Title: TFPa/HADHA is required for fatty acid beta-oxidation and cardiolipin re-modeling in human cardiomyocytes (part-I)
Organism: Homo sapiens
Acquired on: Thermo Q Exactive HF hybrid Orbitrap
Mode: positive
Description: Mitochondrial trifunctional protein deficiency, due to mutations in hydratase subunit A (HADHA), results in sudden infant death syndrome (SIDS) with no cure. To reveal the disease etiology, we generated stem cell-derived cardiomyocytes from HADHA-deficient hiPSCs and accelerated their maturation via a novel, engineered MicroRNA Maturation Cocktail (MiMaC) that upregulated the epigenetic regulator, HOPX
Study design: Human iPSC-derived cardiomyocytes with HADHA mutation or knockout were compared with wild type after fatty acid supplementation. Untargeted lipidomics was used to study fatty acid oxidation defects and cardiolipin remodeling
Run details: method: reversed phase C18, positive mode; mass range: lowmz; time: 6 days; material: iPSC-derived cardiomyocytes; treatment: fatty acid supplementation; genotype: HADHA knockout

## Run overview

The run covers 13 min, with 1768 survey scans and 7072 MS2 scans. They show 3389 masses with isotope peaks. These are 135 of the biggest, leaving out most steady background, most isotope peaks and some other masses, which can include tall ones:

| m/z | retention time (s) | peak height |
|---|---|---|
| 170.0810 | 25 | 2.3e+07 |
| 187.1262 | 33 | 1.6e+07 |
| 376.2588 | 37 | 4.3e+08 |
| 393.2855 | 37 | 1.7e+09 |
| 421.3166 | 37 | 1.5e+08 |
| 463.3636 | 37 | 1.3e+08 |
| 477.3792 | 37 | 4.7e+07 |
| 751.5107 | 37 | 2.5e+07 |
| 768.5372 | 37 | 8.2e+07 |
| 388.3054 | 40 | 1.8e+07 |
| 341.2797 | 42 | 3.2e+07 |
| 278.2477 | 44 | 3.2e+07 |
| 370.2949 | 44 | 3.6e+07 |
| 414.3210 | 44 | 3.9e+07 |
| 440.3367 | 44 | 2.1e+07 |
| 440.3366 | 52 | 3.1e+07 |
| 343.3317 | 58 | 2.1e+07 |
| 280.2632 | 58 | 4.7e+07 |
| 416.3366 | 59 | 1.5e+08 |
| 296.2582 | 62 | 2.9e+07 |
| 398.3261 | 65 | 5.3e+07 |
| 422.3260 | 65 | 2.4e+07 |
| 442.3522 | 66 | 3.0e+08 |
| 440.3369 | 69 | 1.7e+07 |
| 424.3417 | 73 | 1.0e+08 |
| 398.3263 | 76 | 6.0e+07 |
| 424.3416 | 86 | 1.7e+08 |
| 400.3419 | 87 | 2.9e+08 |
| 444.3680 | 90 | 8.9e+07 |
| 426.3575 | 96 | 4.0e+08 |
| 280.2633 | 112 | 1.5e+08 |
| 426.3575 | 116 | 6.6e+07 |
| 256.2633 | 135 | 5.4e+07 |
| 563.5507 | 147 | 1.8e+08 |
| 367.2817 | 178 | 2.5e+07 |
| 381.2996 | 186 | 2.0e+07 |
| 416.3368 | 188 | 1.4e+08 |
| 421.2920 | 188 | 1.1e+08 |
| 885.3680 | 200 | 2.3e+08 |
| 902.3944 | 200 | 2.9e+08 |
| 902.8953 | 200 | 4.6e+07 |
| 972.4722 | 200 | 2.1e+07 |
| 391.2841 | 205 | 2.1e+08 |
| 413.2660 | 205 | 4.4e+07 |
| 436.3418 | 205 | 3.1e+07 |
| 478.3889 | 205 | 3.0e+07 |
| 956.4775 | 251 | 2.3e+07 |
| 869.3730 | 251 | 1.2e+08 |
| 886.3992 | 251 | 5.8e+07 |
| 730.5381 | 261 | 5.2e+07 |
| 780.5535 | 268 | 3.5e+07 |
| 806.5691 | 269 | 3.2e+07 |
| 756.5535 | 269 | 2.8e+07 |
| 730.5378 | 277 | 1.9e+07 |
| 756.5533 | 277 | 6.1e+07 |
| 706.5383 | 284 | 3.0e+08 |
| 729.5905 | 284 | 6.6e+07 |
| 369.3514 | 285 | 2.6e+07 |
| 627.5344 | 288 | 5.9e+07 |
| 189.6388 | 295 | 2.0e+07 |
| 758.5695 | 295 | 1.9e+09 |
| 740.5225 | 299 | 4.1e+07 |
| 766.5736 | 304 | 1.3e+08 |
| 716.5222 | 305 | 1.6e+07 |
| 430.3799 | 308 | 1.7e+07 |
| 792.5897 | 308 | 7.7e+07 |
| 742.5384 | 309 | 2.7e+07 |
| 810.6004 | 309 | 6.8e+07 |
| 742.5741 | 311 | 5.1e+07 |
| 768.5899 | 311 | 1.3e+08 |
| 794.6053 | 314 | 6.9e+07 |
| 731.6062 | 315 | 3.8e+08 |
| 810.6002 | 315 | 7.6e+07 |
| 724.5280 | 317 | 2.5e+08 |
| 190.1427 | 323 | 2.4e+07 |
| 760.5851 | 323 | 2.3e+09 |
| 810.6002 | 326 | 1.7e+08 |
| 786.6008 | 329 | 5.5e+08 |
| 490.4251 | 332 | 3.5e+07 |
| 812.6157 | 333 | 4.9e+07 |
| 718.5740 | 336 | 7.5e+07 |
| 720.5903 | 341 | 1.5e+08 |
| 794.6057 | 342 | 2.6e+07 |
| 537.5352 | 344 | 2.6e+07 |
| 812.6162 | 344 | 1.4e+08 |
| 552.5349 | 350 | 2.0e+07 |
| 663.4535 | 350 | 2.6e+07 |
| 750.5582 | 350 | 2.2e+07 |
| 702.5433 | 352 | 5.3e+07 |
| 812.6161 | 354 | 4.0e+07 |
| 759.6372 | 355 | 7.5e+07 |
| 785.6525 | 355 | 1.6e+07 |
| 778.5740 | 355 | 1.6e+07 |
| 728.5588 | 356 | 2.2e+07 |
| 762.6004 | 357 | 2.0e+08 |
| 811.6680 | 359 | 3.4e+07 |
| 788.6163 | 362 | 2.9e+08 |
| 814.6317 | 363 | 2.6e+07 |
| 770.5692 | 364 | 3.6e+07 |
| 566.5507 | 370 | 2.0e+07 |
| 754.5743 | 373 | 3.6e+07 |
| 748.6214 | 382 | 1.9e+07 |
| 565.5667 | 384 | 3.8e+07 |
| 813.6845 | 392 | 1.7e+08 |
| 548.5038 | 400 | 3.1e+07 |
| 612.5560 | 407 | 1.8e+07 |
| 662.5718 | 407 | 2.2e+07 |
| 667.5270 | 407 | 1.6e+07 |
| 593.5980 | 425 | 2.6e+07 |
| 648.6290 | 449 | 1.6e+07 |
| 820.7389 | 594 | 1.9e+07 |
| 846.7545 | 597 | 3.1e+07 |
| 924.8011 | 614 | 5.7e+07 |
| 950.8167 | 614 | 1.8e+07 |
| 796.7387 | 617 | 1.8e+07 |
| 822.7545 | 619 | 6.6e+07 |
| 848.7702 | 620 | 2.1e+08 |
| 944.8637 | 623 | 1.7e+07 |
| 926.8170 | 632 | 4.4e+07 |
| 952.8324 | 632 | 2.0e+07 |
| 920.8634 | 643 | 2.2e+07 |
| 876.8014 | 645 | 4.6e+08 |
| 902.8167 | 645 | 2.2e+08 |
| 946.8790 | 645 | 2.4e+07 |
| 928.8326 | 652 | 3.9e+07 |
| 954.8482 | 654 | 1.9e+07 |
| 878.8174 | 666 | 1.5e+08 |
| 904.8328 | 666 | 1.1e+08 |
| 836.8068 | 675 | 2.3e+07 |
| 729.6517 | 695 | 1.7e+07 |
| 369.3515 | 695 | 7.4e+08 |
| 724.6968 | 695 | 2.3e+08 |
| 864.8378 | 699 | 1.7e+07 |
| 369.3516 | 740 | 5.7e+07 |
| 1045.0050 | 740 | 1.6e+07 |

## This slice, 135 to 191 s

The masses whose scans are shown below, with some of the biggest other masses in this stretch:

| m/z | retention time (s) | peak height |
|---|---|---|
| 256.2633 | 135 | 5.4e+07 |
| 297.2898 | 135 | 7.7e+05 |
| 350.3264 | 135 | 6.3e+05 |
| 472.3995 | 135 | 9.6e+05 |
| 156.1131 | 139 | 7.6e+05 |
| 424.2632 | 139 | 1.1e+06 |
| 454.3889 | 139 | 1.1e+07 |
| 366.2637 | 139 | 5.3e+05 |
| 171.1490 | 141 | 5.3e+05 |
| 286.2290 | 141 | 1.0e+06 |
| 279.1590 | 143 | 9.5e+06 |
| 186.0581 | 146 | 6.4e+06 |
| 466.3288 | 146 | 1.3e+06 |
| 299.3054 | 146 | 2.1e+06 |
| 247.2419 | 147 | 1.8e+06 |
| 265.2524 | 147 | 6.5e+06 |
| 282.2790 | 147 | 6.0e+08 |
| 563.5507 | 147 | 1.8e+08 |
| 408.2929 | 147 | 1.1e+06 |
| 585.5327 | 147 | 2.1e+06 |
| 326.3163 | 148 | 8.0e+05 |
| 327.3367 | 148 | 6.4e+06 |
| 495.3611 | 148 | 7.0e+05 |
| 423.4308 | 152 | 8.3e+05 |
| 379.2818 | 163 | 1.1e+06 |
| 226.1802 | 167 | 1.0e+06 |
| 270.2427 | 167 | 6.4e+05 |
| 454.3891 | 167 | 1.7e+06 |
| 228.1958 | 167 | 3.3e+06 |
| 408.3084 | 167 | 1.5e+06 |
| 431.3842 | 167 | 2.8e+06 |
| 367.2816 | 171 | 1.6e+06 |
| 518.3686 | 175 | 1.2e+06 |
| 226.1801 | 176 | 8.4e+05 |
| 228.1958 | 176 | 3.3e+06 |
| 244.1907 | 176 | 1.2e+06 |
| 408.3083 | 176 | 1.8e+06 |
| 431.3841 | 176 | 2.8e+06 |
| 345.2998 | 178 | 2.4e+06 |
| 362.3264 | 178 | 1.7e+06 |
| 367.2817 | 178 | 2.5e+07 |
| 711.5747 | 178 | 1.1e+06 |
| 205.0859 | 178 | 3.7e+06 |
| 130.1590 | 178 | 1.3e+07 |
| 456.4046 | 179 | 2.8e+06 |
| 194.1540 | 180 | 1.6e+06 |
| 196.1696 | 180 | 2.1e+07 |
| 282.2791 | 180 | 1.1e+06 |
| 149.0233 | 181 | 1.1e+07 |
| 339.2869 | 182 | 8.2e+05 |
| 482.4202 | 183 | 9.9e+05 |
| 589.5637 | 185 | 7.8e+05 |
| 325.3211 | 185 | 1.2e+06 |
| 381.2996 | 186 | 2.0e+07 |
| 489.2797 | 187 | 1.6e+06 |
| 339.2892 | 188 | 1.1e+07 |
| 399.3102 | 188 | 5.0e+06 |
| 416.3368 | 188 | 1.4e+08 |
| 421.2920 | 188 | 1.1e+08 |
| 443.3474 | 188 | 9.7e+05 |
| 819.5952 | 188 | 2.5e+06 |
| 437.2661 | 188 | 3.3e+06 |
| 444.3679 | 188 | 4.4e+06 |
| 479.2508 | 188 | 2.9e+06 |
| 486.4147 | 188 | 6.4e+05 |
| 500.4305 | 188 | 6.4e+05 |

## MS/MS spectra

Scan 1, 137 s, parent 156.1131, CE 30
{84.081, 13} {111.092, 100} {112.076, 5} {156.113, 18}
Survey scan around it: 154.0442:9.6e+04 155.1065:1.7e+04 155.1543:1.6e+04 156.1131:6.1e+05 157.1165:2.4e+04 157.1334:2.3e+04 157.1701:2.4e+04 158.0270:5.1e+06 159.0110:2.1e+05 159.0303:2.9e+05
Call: Likely formula C7H13N3O ([M+H]+, ion C7H14N3O+). Confidence 0.71. Likely class: Carboxylic acids and derivatives.
Peaks:
- 84.081: C5H10N+ (loss of C2H4N2O)
- 111.092: C6H11N2+ (loss of CH3NO)
- 112.076: C6H10NO+ (loss of CH4N2)
- 156.113: C7H14N3O+ (precursor)

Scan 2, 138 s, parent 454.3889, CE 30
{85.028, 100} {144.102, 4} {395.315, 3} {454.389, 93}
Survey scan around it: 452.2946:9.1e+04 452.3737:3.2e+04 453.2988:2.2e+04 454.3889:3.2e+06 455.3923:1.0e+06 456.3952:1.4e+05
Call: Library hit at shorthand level: CAR 20:1 | C27H51NO4 | [M+H]+. Class: acylcarnitine.
Peaks:
- 85.028: C4H5O2+
- 144.102: C7H14NO2+
- 395.315: C24H43O4+ (loss of C3H9N)
- 454.389: C27H52NO4+ (precursor)

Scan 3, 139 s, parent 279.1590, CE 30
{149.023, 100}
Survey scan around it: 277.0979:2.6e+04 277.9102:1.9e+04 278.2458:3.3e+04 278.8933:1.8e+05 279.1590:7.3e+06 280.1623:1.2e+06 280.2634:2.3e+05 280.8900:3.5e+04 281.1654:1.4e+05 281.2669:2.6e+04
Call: Tentatively Dibutyl phthalate, CCCCOC(=O)c1ccccc1C(=O)OCCCC or a related isomer (C16H22O4, [M+H]+). Confidence 0.57.
Peaks:
- 149.023: C8H5O3+
Possible structures for C16H22O4 [M+H]+ (probability):
- Dibutyl phthalate, CCCCOC(=O)c1ccccc1C(=O)OCCCC (44%)
- Diisobutyl phthalate, CC(C)COC(=O)c1ccccc1C(=O)OCC(C)C (5%)
- Octyl hydrogen phthalate, CCCCCCCCOC(=O)c1ccccc1C(=O)O (4%)
- not listed (47%)

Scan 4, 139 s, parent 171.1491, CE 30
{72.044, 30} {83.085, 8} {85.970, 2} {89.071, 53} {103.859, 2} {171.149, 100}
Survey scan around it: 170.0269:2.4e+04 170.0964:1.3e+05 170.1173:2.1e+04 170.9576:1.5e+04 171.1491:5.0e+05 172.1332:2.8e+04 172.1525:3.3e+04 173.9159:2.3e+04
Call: Likely formula C9H18N2O ([M+H]+, ion C9H19N2O+). Confidence 0.90.
Peaks:
- 72.044: C3H6NO+ (loss of C6H13N)
- 83.085: C6H11+ (loss of C3H8N2O)
- 89.071: C3H9N2O+ (loss of C6H10)
- 171.149: C9H19N2O+ (precursor)
Possible structures for C9H18N2O [M+H]+ (probability):
- 3-Cyclohexyl-1,1-dimethylurea, CN(C)C(=O)NC1CCCCC1 (23%)
- not listed (77%)

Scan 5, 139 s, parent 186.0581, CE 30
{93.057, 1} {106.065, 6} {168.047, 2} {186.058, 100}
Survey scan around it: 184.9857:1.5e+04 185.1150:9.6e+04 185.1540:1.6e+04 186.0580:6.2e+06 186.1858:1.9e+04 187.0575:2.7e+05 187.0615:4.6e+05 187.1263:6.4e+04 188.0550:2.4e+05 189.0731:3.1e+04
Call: Best ion formula, uncertain: C8H12NO2S+. This spectrum alone may not be enough to confirm it. Confidence 0.74.
Peaks:
- 93.057: C6H7N+•
- 106.065: C7H8N+ (loss of CH4O2S)
- 168.047: C8H10NOS+ (loss of H2O)
- 186.058: C8H12NO2S+ (precursor)

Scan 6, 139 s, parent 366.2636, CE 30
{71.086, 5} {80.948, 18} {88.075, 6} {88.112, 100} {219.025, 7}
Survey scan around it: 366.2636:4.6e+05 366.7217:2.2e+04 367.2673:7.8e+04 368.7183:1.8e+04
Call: Best ion formula, uncertain: C21H36NO4+. Confidence 0.74.
Peaks:
- 71.086: C5H11+
- 88.075: C4H10NO+
- 88.112: C5H14N+

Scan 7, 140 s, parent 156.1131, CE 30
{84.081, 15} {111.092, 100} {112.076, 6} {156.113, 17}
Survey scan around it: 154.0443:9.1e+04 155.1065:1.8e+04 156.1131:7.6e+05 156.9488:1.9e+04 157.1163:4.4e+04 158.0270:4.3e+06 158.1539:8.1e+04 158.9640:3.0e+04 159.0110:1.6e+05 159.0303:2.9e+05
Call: Likely formula C7H13N3O ([M+H]+, ion C7H14N3O+). Confidence 0.71.
Peaks:
- 84.081: C5H10N+ (loss of C2H4N2O)
- 111.092: C6H11N2+ (loss of CH3NO)
- 112.076: C6H10NO+ (loss of CH4N2)
- 156.113: C7H14N3O+ (precursor)

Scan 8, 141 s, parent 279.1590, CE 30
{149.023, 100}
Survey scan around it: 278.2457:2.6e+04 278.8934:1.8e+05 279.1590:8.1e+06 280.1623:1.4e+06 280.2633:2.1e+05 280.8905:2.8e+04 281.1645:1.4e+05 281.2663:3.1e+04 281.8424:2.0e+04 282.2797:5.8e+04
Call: Tentatively Dibutyl phthalate, CCCCOC(=O)c1ccccc1C(=O)OCCCC or a related isomer (C16H22O4, [M+H]+). Confidence 0.57. Likely class: Benzene and substituted derivatives.
Peaks:
- 149.023: C8H5O3+
Possible structures for C16H22O4 [M+H]+ (probability):
- Dibutyl phthalate, CCCCOC(=O)c1ccccc1C(=O)OCCCC (44%)
- Diisobutyl phthalate, CC(C)COC(=O)c1ccccc1C(=O)OCC(C)C (5%)
- Octyl hydrogen phthalate, CCCCCCCCOC(=O)c1ccccc1C(=O)O (4%)
- Butyl isobutyl phthalate, CCCCOC(=O)c1ccccc1C(=O)OCC(C)C (3%)
- not listed (44%)

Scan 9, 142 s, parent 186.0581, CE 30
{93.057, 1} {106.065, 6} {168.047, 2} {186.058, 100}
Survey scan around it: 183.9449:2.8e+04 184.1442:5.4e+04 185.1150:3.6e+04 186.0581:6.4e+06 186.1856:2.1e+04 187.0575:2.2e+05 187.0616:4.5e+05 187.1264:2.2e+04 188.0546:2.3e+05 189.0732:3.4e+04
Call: Best ion formula, uncertain: C8H12NO2S+. This spectrum alone may not be enough to confirm it. Confidence 0.77.
Peaks:
- 93.057: C6H7N+•
- 106.065: C7H8N+ (loss of CH4O2S)
- 168.047: C8H10NOS+ (loss of H2O)
- 186.058: C8H12NO2S+ (precursor)

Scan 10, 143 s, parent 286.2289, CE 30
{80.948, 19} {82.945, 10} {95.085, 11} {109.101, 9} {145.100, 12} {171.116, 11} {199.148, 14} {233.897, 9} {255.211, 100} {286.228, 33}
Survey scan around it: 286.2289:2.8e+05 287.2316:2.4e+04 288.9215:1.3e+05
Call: Small ions: 171.116 C13H15+, 109.101 C8H13+, 95.085 C7H11+.

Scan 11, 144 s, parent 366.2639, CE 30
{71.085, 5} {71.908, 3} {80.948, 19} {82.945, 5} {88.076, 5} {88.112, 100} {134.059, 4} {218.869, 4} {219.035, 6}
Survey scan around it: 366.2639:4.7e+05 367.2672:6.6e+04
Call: Composition C21H36NO4+; not identified further. A better scan would help confirm this. Confidence 0.90.
Peaks:
- 71.085: C5H11+
- 88.076: C4H10NO+
- 88.112: C5H14N+

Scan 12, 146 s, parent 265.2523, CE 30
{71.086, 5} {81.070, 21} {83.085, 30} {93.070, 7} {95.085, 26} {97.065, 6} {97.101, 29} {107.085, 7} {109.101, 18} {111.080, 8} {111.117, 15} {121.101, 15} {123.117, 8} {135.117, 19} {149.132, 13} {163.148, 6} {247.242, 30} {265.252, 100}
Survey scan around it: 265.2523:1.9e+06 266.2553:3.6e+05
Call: Composition C18H33O+; not identified further. Confidence 1.00.
Peaks:
- 71.086: C5H11+
- 81.070: C6H9+
- 83.085: C6H11+
- 93.070: C7H9+
- 95.085: C7H11+
- 97.065: C6H9O+
- 97.101: C7H13+
- 107.085: C8H11+
- 109.101: C8H13+
- 111.080: C7H11O+
- 111.117: C8H15+
- 121.101: C9H13+
- 123.117: C9H15+
- 135.117: C10H15+
- 149.132: C11H17+
- 163.148: C12H19+
- 247.242: C18H31+ (loss of H2O)
- 265.252: C18H33O+ (precursor)

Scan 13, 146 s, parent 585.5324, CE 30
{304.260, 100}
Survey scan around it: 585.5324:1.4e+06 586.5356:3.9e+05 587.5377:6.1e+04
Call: Composition C36H70N2NaO2+; not identified further. This ion alone may not settle the call. Confidence 0.98.
Peaks:
- 304.260: C18H35NNaO+

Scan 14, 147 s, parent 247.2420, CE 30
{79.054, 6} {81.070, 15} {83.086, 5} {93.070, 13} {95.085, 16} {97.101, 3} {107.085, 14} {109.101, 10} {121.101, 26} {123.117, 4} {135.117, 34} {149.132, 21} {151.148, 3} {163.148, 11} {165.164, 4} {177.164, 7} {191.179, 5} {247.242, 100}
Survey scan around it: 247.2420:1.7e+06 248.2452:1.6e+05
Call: Appears at about the same time as scan 12, which has this ion among its fragments, so it may be a piece formed before the scan. From this scan alone: Composition C18H31+; not identified further. May be an in-source fragment. Confidence 1.00.
Peaks:
- 79.054: C6H7+
- 81.070: C6H9+
- 83.086: C6H11+
- 93.070: C7H9+
- 95.085: C7H11+
- 97.101: C7H13+
- 107.085: C8H11+
- 109.101: C8H13+
- 121.101: C9H13+
- 123.117: C9H15+
- 135.117: C10H15+
- 149.132: C11H17+ (loss of C7H14)
- 151.148: C11H19+ (loss of C7H12)
- 163.148: C12H19+ (loss of C6H12)
- 165.164: C12H21+ (loss of C6H10)
- 177.164: C13H21+ (loss of C5H10)
- 191.179: C14H23+ (loss of C4H8)
- 247.242: C18H31+ (precursor)

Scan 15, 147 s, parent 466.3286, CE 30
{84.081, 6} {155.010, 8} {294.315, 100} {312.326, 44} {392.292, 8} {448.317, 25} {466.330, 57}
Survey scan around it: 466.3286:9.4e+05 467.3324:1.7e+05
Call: Likely formula C23H48NO6P ([M+H]+, ion C23H49NO6P+). Confidence 0.97. Likely class: Glycerophospholipids.
Peaks:
- 84.081: C5H10N+
- 155.010: C3H8O5P+
- 294.315: C20H40N+
- 312.326: C20H42NO+
- 392.292: C20H43NO4P+ (loss of C3H6O2)
- 466.330: C23H49NO6P+ (precursor)

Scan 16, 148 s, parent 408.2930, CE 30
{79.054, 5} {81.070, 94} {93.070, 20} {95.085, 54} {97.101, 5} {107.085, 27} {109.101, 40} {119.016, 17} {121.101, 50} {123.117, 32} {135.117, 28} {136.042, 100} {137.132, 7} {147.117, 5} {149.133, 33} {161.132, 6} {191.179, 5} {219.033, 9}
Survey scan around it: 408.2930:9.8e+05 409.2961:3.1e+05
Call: Likely formula C24H41NO2S ([M+H]+, ion C24H42NO2S+). Confidence 0.97. Likely class: Prenol lipids.
Peaks:
- 79.054: C6H7+
- 81.070: C6H9+
- 93.070: C7H9+
- 95.085: C7H11+
- 97.101: C7H13+
- 107.085: C8H11+
- 109.101: C8H13+
- 119.016: C4H7O2S+
- 121.101: C9H13+
- 123.117: C9H15+
- 135.117: C10H15+
- 136.042: C4H10NO2S+
- 137.132: C10H17+
- 147.117: C11H15+
- 149.133: C11H17+
- 161.132: C12H17+
- 191.179: C14H23+
Possible structures for C24H41NO2S [M+H]+ (probability):
- COC(=O)C(N)CSCC=C(C)CCC=C(C)CCC=C(C)CCC=C(C)C (37%)
- COC(=O)C(CS)NCC=C(C)CCC=C(C)CCC=C(C)CCC=C(C)C (4%)
- COC(=O)C(N)CSC(C=C(C)CCC=C(C)C)CC=C(C)CCC=C(C)C (3%)
- not listed (56%)

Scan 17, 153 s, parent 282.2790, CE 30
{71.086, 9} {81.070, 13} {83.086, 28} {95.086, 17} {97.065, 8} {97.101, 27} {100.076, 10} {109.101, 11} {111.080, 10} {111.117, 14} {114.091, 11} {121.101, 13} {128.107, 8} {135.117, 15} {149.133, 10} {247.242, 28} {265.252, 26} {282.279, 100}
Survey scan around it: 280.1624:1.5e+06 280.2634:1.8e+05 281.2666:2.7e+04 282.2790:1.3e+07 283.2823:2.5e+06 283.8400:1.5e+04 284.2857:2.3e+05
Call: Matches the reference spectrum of FA 18:1 amide: C18H35NO, ion [M+H]+.
Peaks:
- 81.070: C6H9+
- 83.086: C6H11+
- 95.086: C7H11+
- 97.065: C6H9O+
- 97.101: C7H13+
- 100.076: C5H10NO+
- 109.101: C8H13+
- 111.080: C7H11O+
- 111.117: C8H15+
- 114.091: C6H12NO+
- 121.101: C9H13+
- 128.107: C7H14NO+
- 135.117: C10H15+
- 149.133: C11H17+
- 247.242: C18H31+ (loss of H2O + NH3)
- 265.252: C18H33O+ (loss of NH3)
- 282.279: C18H36NO+ (precursor)

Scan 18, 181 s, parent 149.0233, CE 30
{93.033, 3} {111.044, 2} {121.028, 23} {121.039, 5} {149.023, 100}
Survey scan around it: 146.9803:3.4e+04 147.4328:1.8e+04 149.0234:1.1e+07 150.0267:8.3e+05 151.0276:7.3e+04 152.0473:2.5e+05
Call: Composition C8H5O3+; not identified further. Confidence 1.00.
Peaks:
- 93.033: C6H5O+ (loss of C2O2)
- 121.028: C7H5O2+ (loss of CO)
- 149.023: C8H5O3+ (precursor)

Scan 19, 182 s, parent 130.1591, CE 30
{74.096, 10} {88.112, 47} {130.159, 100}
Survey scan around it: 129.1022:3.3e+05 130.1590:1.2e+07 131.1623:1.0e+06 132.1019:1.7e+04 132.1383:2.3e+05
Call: Composition C8H20N+; not identified further. Confidence 1.00.
Peaks:
- 74.096: C4H12N+ (loss of C4H8)
- 88.112: C5H14N+ (loss of C3H6)
- 130.159: C8H20N+ (precursor)

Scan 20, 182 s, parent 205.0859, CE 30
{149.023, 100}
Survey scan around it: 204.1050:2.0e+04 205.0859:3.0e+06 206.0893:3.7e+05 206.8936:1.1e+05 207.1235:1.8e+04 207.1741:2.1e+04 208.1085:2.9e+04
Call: Composition C12H13O3+; not identified further. Confidence 0.99.
Peaks:
- 149.023: C8H5O3+ (loss of C4H8)

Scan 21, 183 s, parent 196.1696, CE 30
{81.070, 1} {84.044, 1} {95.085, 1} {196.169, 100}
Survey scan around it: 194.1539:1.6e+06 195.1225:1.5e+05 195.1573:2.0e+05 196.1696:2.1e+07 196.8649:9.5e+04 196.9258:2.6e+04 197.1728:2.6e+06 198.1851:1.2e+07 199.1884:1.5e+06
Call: Composition C12H22NO+; not identified further. Confidence 1.00.
Peaks:
- 81.070: C6H9+
- 84.044: C4H6NO+
- 95.085: C7H11+
- 196.169: C12H22NO+ (precursor)

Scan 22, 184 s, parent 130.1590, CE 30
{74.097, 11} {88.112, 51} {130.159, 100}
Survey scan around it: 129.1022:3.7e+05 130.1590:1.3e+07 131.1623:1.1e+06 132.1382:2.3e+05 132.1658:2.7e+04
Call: Composition C8H20N+; not identified further. Confidence 1.00. Likely class: Organonitrogen compounds.
Peaks:
- 74.097: C4H12N+ (loss of C4H8)
- 88.112: C5H14N+ (loss of C3H6)
- 130.159: C8H20N+ (precursor)

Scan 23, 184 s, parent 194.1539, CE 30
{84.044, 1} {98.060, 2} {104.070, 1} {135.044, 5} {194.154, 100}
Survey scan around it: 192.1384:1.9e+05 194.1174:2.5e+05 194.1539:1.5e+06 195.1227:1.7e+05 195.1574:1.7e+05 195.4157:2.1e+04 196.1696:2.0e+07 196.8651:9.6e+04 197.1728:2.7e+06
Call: Best ion formula, uncertain: C12H20NO+. This spectrum alone may not be enough to confirm it.

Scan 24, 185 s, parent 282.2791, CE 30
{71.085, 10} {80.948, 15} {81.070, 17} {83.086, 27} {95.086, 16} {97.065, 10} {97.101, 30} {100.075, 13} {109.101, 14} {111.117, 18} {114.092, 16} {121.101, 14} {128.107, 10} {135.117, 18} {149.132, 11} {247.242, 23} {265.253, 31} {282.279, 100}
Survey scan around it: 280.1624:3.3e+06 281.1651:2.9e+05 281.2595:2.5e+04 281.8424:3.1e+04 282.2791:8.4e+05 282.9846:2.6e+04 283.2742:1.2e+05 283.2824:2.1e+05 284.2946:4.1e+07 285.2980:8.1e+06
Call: C18H35NO, [M+H]+: FA 18:1 amide or an isomer (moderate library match). The chain is known only by its carbons and double bonds. Belongs to fatty acid amide.
Peaks:
- 71.085: C5H11+
- 81.070: C6H9+
- 83.086: C6H11+
- 95.086: C7H11+
- 97.065: C6H9O+
- 97.101: C7H13+
- 100.075: C5H10NO+
- 109.101: C8H13+
- 111.117: C8H15+
- 114.092: C6H12NO+
- 121.101: C9H13+
- 128.107: C7H14NO+
- 135.117: C10H15+
- 149.132: C11H17+
- 247.242: C18H31+ (loss of H2O + NH3)
- 265.253: C18H33O+ (loss of NH3)
- 282.279: C18H36NO+ (precursor)

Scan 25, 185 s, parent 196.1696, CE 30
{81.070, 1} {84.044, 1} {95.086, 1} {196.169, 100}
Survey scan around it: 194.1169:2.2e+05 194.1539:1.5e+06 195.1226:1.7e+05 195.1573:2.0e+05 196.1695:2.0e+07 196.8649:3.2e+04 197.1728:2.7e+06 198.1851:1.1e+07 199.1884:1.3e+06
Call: Composition C12H22NO+; not identified further. Confidence 1.00.
Peaks:
- 81.070: C6H9+
- 84.044: C4H6NO+
- 95.086: C7H11+
- 196.169: C12H22NO+ (precursor)

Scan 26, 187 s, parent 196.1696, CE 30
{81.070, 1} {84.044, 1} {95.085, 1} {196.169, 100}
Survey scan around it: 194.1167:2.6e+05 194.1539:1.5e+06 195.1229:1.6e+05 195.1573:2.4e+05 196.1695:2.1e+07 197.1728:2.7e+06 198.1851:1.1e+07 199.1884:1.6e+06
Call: Composition C12H22NO+; not identified further. Confidence 1.00.
Peaks:
- 81.070: C6H9+
- 84.044: C4H6NO+
- 95.085: C7H11+
- 196.169: C12H22NO+ (precursor)

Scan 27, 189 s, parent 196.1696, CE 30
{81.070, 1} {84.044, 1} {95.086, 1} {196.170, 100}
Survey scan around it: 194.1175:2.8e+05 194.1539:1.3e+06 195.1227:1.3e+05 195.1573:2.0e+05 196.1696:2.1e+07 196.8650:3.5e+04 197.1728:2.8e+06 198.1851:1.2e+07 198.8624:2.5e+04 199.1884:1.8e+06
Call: Composition C12H22NO+; not identified further. Confidence 1.00.
Peaks:
- 81.070: C6H9+
- 84.044: C4H6NO+
- 95.086: C7H11+
- 196.170: C12H22NO+ (precursor)

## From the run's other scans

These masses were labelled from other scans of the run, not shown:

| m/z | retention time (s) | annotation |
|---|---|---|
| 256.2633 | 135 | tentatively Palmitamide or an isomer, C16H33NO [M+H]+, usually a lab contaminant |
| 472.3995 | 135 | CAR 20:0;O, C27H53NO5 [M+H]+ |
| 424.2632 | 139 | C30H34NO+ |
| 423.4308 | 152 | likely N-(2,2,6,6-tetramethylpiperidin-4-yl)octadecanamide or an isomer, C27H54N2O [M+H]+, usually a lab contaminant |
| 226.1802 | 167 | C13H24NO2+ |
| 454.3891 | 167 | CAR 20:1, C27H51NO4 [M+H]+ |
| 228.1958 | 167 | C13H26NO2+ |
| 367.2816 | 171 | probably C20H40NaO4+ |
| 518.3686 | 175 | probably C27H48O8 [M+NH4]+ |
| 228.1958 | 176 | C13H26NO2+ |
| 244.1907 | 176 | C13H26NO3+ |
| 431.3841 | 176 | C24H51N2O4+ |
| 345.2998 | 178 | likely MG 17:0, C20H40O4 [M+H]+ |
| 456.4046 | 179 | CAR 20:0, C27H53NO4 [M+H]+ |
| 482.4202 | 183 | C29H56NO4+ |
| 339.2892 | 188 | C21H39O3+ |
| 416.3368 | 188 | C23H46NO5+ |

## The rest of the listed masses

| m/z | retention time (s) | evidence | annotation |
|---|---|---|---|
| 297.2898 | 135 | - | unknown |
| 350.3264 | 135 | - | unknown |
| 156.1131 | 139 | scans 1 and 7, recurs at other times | probably C7H13N3O [M+H]+ (perhaps background, or a peak's tail) |
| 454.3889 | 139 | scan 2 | putatively CAR 20:1, C27H51NO4 [M+H]+ |
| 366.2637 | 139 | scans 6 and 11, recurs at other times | tentatively C21H36NO4+ (perhaps background, or a peak's tail) |
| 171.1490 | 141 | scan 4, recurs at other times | probably C9H18N2O [M+H]+ (perhaps background, or a peak's tail) |
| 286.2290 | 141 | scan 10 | unknown |
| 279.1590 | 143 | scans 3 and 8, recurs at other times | tentatively Dibutyl phthalate or an isomer, C16H22O4 [M+H]+, usually a lab contaminant (perhaps background, or a peak's tail) |
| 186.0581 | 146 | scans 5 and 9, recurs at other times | tentatively C8H12NO2S+ (perhaps background, or a peak's tail) |
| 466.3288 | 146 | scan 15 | probably C23H48NO6P [M+H]+ |
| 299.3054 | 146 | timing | probably [M+NH4]+ of the molecule that gives 282.2790 (putatively FA 18:1 amide), usually a lab contaminant |
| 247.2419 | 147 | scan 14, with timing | C18H31+, probably an in-source fragment of the molecule that gives 282.2790 (putatively FA 18:1 amide), usually a lab contaminant |
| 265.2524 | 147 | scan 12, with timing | probably [M+H-NH3]+ of the molecule that gives 282.2790 (putatively FA 18:1 amide), usually a lab contaminant |
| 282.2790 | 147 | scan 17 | putatively FA 18:1 amide, C18H35NO [M+H]+, usually a lab contaminant |
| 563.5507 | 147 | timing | probably [2M+H]+ of the molecule that gives 282.2790 (putatively FA 18:1 amide), usually a lab contaminant |
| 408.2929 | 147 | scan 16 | probably C24H41NO2S [M+H]+ |
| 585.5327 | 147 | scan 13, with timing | probably [2M+Na]+ of the molecule that gives 282.2790 (putatively FA 18:1 amide), usually a lab contaminant |
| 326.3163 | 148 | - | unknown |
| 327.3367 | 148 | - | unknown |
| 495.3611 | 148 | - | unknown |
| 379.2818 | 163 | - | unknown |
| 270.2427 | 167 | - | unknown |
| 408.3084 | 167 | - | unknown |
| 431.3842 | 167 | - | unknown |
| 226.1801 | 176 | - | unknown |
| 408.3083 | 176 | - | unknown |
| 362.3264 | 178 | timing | probably [M+NH4]+ of the molecule that gives 345.2998 (likely MG 17:0) |
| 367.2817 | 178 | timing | probably [M+Na]+ of the molecule that gives 345.2998 (likely MG 17:0) |
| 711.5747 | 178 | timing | probably [2M+Na]+ of the molecule that gives 345.2998 (likely MG 17:0) |
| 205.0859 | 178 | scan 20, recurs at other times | C12H13O3+ (perhaps background, or a peak's tail) |
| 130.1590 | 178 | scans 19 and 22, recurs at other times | C8H20N+ (perhaps background, or a peak's tail) |
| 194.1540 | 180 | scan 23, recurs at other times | tentatively C12H20NO+ (perhaps background, or a peak's tail) |
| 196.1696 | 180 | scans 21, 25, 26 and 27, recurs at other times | C12H22NO+ (perhaps background, or a peak's tail) |
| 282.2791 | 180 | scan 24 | tentatively FA 18:1 amide or an isomer, C18H35NO [M+H]+, usually a lab contaminant |
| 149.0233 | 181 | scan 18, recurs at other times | C8H5O3+ (perhaps background, or a peak's tail) |
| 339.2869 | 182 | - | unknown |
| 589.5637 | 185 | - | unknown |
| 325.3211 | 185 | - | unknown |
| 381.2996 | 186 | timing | probably [M+H-H2O]+ of the molecule that gives 416.3368 (C23H42O5) |
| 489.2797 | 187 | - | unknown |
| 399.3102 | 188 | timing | probably [M+H]+ of the molecule that gives 416.3368 (C23H42O5) |
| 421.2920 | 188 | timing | probably [M+Na]+ of the molecule that gives 416.3368 (C23H42O5) |
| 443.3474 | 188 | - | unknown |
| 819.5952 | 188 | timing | probably [2M+Na]+ of the molecule that gives 416.3368 (C23H42O5) |
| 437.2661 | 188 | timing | probably [M+K]+ of the molecule that gives 416.3368 (C23H42O5) |
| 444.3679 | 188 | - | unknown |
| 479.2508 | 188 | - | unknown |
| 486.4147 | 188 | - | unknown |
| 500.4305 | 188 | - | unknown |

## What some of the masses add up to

- At 147 s, 6 masses probably come from one molecule, putatively FA 18:1 amide (C18H35NO), usually a lab contaminant: 282.2790 [M+H]+, 299.3054 [M+NH4]+, 563.5507 [2M+H]+, 585.5327 [2M+Na]+, 265.2524 [M+H-NH3]+ and 247.2419 fragment.
- At 178 s, 4 masses probably come from one molecule, likely MG 17:0 (C20H40O4): 345.2998 [M+H]+, 367.2817 [M+Na]+, 362.3264 [M+NH4]+ and 711.5747 [2M+Na]+.
- At 188 s, 6 masses probably come from one molecule, C23H42O5: 416.3368 [M+NH4]+, 399.3102 [M+H]+, 421.2920 [M+Na]+, 437.2661 [M+K]+, 381.2996 [M+H-H2O]+ and 819.5952 [2M+Na]+.